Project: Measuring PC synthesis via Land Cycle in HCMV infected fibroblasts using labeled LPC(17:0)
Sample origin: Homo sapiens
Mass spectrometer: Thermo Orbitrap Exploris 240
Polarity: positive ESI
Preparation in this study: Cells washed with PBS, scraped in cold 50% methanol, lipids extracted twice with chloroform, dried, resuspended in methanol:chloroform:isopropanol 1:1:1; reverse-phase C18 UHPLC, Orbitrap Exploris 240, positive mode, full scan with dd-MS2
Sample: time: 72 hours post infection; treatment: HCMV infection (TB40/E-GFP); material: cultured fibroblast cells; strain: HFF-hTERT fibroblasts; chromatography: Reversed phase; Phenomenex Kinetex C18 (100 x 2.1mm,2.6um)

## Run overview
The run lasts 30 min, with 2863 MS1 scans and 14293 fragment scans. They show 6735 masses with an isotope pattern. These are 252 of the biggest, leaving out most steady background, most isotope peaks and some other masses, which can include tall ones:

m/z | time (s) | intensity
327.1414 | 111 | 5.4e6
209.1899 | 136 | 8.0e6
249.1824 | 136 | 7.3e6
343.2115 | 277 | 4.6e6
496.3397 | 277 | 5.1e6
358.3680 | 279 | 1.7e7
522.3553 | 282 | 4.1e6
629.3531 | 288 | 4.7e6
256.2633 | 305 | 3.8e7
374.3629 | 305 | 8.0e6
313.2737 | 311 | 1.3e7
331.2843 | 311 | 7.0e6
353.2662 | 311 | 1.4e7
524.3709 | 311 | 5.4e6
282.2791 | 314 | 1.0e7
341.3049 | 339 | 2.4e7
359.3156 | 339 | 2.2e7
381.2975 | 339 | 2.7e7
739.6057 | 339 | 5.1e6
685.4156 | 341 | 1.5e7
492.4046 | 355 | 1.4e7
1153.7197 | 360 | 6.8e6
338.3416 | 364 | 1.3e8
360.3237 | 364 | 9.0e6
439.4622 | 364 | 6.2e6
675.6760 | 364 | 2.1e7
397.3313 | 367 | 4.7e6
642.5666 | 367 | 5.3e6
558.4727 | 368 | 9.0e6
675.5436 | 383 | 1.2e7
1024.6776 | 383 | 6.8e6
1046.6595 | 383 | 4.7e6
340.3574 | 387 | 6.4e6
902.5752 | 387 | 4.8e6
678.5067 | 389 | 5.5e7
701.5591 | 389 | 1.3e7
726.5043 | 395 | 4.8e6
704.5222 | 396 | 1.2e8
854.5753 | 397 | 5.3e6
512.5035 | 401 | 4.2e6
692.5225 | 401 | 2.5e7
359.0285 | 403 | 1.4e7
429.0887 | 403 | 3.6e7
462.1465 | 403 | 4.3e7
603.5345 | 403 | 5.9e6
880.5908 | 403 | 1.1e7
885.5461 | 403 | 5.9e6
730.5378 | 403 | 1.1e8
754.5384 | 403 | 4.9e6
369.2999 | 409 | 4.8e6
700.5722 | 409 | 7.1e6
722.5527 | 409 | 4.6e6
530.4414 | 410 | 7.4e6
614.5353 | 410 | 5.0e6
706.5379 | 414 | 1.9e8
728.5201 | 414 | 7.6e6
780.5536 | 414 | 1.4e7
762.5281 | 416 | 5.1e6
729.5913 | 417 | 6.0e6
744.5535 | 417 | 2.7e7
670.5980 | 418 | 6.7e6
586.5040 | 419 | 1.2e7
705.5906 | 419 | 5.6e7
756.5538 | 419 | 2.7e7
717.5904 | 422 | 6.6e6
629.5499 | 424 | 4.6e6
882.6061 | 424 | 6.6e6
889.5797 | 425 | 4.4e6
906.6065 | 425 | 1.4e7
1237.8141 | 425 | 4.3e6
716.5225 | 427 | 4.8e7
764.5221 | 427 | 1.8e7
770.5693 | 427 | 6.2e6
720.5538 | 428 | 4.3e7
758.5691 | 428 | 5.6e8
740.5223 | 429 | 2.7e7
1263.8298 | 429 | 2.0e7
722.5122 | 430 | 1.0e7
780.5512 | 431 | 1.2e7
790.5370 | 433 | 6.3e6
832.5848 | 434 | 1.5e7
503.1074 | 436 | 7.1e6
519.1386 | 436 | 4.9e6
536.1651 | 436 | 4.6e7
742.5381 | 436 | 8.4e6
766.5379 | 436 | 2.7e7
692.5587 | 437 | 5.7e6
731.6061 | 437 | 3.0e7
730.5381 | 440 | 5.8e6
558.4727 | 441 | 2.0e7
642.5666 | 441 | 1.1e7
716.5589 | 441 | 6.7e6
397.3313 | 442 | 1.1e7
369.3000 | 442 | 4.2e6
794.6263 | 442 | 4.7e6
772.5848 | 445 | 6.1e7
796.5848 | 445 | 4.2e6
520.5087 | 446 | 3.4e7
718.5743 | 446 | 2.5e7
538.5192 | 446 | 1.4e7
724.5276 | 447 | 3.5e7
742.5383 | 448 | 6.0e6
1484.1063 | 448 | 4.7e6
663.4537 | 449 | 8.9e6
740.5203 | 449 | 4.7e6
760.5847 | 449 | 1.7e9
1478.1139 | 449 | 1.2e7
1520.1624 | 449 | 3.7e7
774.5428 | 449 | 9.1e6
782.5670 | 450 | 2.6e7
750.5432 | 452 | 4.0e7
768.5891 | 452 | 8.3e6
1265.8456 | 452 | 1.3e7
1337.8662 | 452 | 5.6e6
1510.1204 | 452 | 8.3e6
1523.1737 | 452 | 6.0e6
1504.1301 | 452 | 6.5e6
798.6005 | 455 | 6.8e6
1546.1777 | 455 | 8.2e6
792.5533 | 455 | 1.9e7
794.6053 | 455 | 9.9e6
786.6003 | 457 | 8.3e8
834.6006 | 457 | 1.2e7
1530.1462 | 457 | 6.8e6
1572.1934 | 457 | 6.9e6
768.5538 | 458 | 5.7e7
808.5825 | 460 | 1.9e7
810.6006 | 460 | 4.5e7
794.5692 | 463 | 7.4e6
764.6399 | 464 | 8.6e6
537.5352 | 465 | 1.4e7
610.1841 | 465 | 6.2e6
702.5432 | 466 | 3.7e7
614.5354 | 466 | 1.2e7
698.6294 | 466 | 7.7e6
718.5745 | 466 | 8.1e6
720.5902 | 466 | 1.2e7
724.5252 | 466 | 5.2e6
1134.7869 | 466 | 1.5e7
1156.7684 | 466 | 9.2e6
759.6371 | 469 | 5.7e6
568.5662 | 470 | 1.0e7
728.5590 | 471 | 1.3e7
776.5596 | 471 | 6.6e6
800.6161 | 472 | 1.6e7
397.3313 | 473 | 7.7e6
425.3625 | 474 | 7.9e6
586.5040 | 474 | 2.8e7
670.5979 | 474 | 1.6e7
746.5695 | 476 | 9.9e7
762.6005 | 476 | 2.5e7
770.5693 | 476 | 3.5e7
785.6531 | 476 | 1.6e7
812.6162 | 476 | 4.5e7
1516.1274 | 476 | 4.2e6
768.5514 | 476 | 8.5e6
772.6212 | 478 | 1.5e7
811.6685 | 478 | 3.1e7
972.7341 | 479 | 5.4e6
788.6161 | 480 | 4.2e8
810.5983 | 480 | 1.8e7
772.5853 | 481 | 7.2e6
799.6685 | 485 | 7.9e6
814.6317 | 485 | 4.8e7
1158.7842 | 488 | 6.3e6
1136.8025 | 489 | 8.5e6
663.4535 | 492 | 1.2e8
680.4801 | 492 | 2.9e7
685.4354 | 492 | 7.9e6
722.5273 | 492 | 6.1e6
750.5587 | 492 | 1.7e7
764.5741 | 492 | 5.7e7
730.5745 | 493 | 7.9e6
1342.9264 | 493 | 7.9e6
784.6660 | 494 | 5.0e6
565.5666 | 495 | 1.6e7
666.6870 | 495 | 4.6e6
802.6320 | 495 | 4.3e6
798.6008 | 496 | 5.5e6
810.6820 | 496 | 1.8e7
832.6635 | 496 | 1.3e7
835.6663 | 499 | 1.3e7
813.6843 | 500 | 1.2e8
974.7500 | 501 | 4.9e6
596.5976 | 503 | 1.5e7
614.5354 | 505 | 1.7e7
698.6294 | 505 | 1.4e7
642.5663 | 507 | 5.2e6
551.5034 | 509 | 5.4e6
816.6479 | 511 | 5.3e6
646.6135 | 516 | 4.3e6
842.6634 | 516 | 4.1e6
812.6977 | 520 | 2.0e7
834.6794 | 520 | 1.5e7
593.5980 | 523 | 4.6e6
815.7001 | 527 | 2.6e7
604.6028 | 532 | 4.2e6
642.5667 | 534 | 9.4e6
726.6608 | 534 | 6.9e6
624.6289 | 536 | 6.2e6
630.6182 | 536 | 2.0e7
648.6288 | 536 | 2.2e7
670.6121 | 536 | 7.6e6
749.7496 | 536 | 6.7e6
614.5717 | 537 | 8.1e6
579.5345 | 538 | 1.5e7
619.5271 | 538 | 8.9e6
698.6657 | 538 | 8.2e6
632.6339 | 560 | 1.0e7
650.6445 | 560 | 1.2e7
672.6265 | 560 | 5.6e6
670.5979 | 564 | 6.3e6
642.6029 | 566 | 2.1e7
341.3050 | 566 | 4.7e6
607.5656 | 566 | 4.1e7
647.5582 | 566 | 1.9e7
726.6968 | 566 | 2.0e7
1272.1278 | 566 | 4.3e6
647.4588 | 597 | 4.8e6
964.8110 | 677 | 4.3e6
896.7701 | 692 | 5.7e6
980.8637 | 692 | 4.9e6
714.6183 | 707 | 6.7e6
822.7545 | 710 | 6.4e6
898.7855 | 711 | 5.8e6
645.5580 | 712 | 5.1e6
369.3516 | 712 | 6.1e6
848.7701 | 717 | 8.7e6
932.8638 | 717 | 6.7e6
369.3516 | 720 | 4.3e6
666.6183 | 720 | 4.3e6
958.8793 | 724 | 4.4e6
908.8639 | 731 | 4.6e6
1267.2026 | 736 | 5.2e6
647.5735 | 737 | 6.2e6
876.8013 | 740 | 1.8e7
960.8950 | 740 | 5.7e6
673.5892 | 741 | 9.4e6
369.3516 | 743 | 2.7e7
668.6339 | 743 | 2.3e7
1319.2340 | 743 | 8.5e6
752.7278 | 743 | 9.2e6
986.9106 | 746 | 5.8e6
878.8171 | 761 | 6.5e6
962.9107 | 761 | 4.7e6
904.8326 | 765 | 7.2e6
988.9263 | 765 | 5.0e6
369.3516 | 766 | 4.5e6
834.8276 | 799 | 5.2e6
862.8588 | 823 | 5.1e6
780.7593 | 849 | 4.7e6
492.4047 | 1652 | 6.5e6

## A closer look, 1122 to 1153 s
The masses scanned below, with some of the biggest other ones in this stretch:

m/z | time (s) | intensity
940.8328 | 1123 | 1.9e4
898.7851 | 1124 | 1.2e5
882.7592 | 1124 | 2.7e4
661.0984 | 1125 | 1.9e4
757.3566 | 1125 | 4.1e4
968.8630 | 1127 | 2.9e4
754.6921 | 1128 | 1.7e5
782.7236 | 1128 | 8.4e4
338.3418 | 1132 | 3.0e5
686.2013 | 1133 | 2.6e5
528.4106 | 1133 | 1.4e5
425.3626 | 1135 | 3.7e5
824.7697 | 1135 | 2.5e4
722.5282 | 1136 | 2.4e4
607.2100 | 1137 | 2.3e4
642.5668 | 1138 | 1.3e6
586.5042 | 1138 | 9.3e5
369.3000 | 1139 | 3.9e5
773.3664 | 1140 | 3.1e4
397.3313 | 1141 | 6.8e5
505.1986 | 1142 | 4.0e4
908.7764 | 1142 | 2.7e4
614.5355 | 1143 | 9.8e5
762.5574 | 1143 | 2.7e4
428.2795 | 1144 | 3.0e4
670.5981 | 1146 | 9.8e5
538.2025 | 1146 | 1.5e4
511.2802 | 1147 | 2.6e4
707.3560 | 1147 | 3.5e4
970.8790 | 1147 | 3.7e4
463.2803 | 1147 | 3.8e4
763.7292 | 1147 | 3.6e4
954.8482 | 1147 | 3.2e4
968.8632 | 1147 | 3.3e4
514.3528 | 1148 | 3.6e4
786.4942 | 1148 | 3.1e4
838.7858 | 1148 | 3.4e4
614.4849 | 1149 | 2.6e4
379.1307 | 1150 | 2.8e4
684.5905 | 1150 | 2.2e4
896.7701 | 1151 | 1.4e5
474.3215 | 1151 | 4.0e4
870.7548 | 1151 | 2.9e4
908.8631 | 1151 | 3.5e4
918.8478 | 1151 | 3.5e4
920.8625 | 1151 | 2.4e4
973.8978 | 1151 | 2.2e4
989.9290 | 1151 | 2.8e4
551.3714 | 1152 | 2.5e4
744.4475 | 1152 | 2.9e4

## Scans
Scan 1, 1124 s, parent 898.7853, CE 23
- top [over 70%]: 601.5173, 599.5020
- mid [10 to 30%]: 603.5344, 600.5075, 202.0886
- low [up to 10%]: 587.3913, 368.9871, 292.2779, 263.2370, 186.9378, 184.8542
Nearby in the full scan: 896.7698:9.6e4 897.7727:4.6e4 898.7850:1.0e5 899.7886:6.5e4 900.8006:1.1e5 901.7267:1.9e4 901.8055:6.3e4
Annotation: triacylglycerol; TG 54:5; C57H100O6; [M+NH4]+.
Fragment ions: m/z 263.2370 C18H31O+; m/z 599.5020 C39H67O4+; m/z 601.5173 C39H69O4+; m/z 603.5344 C39H71O4+

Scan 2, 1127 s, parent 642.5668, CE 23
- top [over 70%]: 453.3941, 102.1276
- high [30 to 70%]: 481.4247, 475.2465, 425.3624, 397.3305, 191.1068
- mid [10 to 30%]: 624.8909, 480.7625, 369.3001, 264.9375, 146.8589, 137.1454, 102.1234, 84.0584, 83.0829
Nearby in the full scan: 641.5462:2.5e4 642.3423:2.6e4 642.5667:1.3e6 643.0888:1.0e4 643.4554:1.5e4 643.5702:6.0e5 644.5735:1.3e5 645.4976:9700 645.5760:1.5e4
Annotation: The ion is C38H76NO6+. Confidence 1.00. Class: Glycerolipids.
Fragment ions: m/z 191.1068 C12H15O2+; m/z 369.3001 C22H41O4+; m/z 397.3305 C24H45O4+; m/z 425.3624 C26H49O4+; m/z 453.3941 C28H53O4+; m/z 481.4247 C30H57O4+

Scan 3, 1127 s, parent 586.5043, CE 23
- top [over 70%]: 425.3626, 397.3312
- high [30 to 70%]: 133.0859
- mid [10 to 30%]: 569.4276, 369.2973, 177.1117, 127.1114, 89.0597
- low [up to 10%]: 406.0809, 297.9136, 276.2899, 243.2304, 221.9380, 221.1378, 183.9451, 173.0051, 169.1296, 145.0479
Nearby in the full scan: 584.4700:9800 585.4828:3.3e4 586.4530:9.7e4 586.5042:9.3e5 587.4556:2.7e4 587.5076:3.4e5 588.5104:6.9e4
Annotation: Tentative composition C34H68NO6+.
Fragment ions: m/z 127.1114 C8H15O+; m/z 397.3312 C24H45O4+; m/z 425.3626 C26H49O4+

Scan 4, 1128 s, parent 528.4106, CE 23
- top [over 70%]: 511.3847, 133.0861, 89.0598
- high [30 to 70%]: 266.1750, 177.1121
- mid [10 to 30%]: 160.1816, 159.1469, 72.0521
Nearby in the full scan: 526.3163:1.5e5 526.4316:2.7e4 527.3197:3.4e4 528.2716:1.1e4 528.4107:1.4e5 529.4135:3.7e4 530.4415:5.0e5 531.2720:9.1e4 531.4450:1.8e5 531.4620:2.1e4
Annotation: The ion is C26H58NO9+. Confidence 0.99. Class: Organooxygen compounds.
Fragment ions: m/z 89.0598 C4H9O2+; m/z 133.0861 C6H13O3+; m/z 177.1121 C8H17O4+; m/z 266.1750 C15H24NO3+; m/z 511.3847 C26H55O9+ loss of NH3

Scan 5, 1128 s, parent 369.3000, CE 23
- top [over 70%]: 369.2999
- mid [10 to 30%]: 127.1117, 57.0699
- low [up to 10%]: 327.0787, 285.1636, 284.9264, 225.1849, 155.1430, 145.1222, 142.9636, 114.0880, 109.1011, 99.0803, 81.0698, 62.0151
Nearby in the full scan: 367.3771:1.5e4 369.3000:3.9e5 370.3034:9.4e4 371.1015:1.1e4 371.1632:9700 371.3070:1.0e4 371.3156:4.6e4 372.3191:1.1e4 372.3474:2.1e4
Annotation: The ion is C22H41O4+. Confidence 1.00. Class: Fatty Acyls.
Fragment ions: m/z 57.0699 C4H9+; m/z 81.0698 C6H9+; m/z 99.0803 C6H11O+; m/z 109.1011 C8H13+; m/z 127.1117 C8H15O+; m/z 369.2999 C22H41O4+ (precursor)

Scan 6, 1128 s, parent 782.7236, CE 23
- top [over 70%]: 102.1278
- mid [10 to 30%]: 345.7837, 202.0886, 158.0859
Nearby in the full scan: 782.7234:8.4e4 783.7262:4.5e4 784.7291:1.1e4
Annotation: The ion is C48H96NO6+. Confidence 0.93.

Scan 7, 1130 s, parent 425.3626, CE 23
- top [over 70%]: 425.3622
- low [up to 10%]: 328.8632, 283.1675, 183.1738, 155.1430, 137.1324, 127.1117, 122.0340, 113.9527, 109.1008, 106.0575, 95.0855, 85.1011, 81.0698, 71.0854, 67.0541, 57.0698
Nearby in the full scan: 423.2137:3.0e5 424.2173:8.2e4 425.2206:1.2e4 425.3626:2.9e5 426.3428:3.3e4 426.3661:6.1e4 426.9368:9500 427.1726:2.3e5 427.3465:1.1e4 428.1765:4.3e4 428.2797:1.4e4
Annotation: The ion is C26H49O4+. Possibly formed in the source. Confidence 1.00.
Fragment ions: m/z 57.0698 C4H9+; m/z 67.0541 C5H7+; m/z 71.0854 C5H11+; m/z 81.0698 C6H9+; m/z 85.1011 C6H13+; m/z 95.0855 C7H11+; m/z 109.1008 C8H13+; m/z 127.1117 C8H15O+; m/z 137.1324 C10H17+; m/z 155.1430 C10H19O+; m/z 183.1738 C12H23O+; m/z 425.3622 C26H49O4+ (precursor)

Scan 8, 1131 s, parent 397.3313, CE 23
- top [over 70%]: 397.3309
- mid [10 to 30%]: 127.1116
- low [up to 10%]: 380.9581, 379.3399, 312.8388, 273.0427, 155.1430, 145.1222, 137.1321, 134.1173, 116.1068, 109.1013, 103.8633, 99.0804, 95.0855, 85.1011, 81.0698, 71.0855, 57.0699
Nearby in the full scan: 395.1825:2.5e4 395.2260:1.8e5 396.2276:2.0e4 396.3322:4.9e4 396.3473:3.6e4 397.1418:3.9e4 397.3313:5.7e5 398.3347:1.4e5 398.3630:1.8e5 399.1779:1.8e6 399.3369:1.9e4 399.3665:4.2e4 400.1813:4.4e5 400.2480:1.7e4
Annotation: The ion is C24H45O4+. Confidence 0.99. Class: Fatty Acyls. Possibly formed in the source.
Fragment ions: m/z 57.0699 C4H9+; m/z 71.0855 C5H11+; m/z 81.0698 C6H9+; m/z 85.1011 C6H13+; m/z 95.0855 C7H11+; m/z 99.0804 C6H11O+; m/z 109.1013 C8H13+; m/z 127.1116 C8H15O+; m/z 137.1321 C10H17+; m/z 145.1222 C8H17O2+; m/z 155.1430 C10H19O+; m/z 397.3309 C24H45O4+ (precursor)

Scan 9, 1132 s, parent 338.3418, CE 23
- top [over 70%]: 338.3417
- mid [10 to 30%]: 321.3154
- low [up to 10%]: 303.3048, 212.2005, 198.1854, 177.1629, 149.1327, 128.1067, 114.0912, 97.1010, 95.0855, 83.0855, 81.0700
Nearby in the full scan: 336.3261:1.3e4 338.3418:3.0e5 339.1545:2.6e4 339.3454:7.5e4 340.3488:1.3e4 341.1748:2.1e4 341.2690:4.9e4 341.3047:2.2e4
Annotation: Likely formula C22H43NO ([M+H]+, ion C22H44NO+). Confidence 0.95. Class: Fatty Acyls.
Fragment ions: m/z 81.0700 C6H9+; m/z 83.0855 C6H11+; m/z 95.0855 C7H11+; m/z 97.1010 C7H13+; m/z 114.0912 C6H12NO+; m/z 128.1067 C7H14NO+; m/z 149.1327 C11H17+; m/z 177.1629 C13H21+; m/z 198.1854 C12H24NO+; m/z 212.2005 C13H26NO+; m/z 303.3048 C22H39+ loss of H2O + NH3; m/z 321.3154 C22H41O+ loss of NH3; m/z 338.3417 C22H44NO+ (precursor)

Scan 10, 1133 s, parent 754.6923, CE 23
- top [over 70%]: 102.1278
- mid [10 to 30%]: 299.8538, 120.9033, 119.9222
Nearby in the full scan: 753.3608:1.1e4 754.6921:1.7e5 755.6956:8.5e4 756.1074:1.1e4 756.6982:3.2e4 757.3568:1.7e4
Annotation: The ion is C46H92NO6+. Confidence 0.93.

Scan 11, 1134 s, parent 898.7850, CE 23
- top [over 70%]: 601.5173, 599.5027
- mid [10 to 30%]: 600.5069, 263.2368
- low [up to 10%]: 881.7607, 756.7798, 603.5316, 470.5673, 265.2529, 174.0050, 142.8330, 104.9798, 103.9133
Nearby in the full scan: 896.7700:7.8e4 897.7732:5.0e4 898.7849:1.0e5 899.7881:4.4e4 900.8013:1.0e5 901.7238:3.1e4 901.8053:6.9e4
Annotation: Lipid: TG 54:5 (C57H100O6, [M+NH4]+).
Fragment ions: m/z 263.2368 C18H31O+; m/z 265.2529 C18H33O+; m/z 599.5027 C39H67O4+; m/z 601.5173 C39H69O4+; m/z 881.7607 C57H101O6+ loss of NH3

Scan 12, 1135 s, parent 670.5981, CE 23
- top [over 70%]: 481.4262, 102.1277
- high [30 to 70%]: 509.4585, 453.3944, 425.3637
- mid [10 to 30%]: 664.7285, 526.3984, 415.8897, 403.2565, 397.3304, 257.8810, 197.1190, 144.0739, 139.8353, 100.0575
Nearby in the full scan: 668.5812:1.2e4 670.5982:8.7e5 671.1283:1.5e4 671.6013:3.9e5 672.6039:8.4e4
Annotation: The ion is C40H80NO6+. Confidence 0.99. Class: Glycerolipids.
Fragment ions: m/z 197.1190 C14H15N+•; m/z 397.3304 C24H45O4+; m/z 453.3944 C28H53O4+; m/z 481.4262 C30H57O4+

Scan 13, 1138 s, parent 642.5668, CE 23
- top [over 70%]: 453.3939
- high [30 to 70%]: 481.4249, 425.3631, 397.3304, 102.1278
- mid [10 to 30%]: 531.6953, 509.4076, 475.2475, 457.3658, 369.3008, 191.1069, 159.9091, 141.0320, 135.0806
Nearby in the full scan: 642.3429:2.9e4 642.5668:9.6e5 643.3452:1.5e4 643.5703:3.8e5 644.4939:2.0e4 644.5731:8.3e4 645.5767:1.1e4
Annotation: The ion is C38H76NO6+. Confidence 1.00. Class: Glycerolipids.
Fragment ions: m/z 135.0806 C9H11O+; m/z 191.1069 C12H15O2+; m/z 369.3008 C22H41O4+; m/z 397.3304 C24H45O4+; m/z 425.3631 C26H49O4+; m/z 453.3939 C28H53O4+; m/z 481.4249 C30H57O4+

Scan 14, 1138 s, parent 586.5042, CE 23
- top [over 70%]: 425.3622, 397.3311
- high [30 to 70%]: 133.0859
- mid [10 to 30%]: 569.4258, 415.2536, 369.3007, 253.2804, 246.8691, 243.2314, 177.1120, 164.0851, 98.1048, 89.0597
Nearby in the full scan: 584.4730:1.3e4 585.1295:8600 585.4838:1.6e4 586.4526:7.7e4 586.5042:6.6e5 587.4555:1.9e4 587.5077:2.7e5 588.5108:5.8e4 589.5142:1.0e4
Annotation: Tentative composition C34H68NO6+.
Fragment ions: m/z 243.2314 C15H31O2+; m/z 369.3007 C22H41O4+; m/z 397.3311 C24H45O4+; m/z 425.3622 C26H49O4+

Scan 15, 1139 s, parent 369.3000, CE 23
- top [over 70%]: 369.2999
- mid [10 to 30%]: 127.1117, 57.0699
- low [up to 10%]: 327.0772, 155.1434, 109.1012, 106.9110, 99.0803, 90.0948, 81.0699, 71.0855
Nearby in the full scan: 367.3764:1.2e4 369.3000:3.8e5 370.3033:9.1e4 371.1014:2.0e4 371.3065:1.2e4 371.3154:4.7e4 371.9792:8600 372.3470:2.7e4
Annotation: The ion is C22H41O4+. Confidence 1.00. Class: Fatty Acyls. Possibly formed in the source.
Fragment ions: m/z 57.0699 C4H9+; m/z 81.0699 C6H9+; m/z 99.0803 C6H11O+; m/z 109.1012 C8H13+; m/z 127.1117 C8H15O+; m/z 155.1434 C10H19O+; m/z 369.2999 C22H41O4+ (precursor)

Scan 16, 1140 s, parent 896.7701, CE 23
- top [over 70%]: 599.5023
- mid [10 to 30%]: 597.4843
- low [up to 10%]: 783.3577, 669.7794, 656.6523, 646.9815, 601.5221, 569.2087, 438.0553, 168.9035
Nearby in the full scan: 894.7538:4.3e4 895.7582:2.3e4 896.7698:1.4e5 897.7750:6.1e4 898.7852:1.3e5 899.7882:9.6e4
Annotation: Level 3: TG 54:6 | C57H98O6 | [M+NH4]+.
Fragment ions: m/z 599.5023 C39H67O4+

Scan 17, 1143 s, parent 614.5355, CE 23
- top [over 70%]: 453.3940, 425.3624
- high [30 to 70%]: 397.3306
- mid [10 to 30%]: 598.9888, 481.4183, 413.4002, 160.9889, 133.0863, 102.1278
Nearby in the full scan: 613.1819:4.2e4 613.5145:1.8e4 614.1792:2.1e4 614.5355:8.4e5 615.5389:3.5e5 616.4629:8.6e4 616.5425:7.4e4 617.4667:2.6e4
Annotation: The ion is C36H72NO6+. Confidence 1.00. Class: Glycerolipids.
Fragment ions: m/z 397.3306 C24H45O4+; m/z 425.3624 C26H49O4+; m/z 453.3940 C28H53O4+

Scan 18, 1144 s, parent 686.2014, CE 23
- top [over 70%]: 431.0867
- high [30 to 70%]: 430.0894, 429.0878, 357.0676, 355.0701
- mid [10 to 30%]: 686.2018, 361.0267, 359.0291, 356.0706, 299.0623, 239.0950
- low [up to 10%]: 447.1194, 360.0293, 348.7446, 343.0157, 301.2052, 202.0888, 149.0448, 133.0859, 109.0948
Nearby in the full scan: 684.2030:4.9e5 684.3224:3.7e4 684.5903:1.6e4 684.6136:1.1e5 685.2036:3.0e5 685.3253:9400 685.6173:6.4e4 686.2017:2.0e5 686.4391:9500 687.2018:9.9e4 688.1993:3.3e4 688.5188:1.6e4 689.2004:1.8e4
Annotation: Unassigned.

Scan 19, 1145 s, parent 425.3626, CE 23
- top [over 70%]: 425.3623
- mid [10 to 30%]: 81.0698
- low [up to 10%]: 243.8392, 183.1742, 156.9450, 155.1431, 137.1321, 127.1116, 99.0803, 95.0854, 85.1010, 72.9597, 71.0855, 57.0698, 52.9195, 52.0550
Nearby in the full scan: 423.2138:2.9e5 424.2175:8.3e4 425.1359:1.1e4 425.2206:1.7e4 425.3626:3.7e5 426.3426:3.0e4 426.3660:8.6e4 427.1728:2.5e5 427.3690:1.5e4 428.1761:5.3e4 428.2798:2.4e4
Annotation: The ion is C26H49O4+. Possibly formed in the source. Confidence 1.00.
Fragment ions: m/z 57.0698 C4H9+; m/z 71.0855 C5H11+; m/z 81.0698 C6H9+; m/z 85.1010 C6H13+; m/z 95.0854 C7H11+; m/z 99.0803 C6H11O+; m/z 127.1116 C8H15O+; m/z 137.1321 C10H17+; m/z 155.1431 C10H19O+; m/z 183.1742 C12H23O+; m/z 425.3623 C26H49O4+ (precursor)

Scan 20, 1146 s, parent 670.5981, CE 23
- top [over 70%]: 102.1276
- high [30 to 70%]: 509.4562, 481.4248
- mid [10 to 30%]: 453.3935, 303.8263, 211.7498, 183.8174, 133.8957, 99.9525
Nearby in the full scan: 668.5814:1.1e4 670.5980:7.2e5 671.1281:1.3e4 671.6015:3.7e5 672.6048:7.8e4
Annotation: The ion is C40H80NO6+. Confidence 0.99. Class: Glycerolipids.
Fragment ions: m/z 453.3935 C28H53O4+; m/z 481.4248 C30H57O4+; m/z 509.4562 C32H61O4+

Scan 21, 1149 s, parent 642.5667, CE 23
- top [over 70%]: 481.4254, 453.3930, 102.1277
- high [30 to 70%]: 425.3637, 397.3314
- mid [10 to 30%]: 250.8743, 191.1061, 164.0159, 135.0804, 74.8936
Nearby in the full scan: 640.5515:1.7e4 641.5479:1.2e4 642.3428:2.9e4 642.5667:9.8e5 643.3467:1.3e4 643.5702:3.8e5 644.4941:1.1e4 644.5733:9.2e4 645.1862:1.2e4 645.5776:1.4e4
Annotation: The ion is C38H76NO6+. Confidence 1.00. Class: Glycerolipids.
Fragment ions: m/z 135.0804 C9H11O+; m/z 191.1061 C12H15O2+; m/z 397.3314 C24H45O4+; m/z 453.3930 C28H53O4+; m/z 481.4254 C30H57O4+

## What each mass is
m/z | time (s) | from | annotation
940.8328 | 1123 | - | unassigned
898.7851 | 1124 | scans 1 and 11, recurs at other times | TG 54:5, C57H100O6 [M+NH4]+ (perhaps background, or a peak's tail)
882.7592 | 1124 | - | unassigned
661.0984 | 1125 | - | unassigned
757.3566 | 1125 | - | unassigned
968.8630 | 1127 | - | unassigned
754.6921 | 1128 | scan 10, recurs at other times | C46H92NO6+ (perhaps background, or a peak's tail)
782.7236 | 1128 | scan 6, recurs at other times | C48H96NO6+ (perhaps background, or a peak's tail)
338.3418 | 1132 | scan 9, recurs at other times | probably C22H43NO [M+H]+ (perhaps background, or a peak's tail)
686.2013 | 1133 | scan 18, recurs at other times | unassigned (perhaps background, or a peak's tail)
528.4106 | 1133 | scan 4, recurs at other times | C26H58NO9+ (perhaps background, or a peak's tail)
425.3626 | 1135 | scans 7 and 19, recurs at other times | C26H49O4+ (perhaps background, or a peak's tail)
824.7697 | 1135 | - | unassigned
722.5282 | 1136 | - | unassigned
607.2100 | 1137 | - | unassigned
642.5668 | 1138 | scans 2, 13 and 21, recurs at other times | C38H76NO6+ (perhaps background, or a peak's tail)
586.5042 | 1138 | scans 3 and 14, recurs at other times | tentatively C34H68NO6+ (perhaps background, or a peak's tail)
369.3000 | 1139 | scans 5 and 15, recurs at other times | C22H41O4+ (perhaps background, or a peak's tail)
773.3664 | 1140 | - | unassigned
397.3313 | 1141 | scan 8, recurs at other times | C24H45O4+ (perhaps background, or a peak's tail)
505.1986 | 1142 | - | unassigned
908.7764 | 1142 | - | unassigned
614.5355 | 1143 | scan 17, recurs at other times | C36H72NO6+ (perhaps background, or a peak's tail)
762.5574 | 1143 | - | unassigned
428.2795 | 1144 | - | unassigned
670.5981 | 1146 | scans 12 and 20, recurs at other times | C40H80NO6+ (perhaps background, or a peak's tail)
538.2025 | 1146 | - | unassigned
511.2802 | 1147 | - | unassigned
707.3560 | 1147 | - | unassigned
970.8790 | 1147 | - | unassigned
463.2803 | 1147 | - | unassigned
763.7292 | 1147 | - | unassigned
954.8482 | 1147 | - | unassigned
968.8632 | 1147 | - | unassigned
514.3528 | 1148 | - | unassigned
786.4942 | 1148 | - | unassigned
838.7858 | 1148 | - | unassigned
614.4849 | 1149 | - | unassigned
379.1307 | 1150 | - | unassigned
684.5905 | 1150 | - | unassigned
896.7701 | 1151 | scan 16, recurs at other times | TG 54:6, C57H98O6 [M+NH4]+ (perhaps background, or a peak's tail)
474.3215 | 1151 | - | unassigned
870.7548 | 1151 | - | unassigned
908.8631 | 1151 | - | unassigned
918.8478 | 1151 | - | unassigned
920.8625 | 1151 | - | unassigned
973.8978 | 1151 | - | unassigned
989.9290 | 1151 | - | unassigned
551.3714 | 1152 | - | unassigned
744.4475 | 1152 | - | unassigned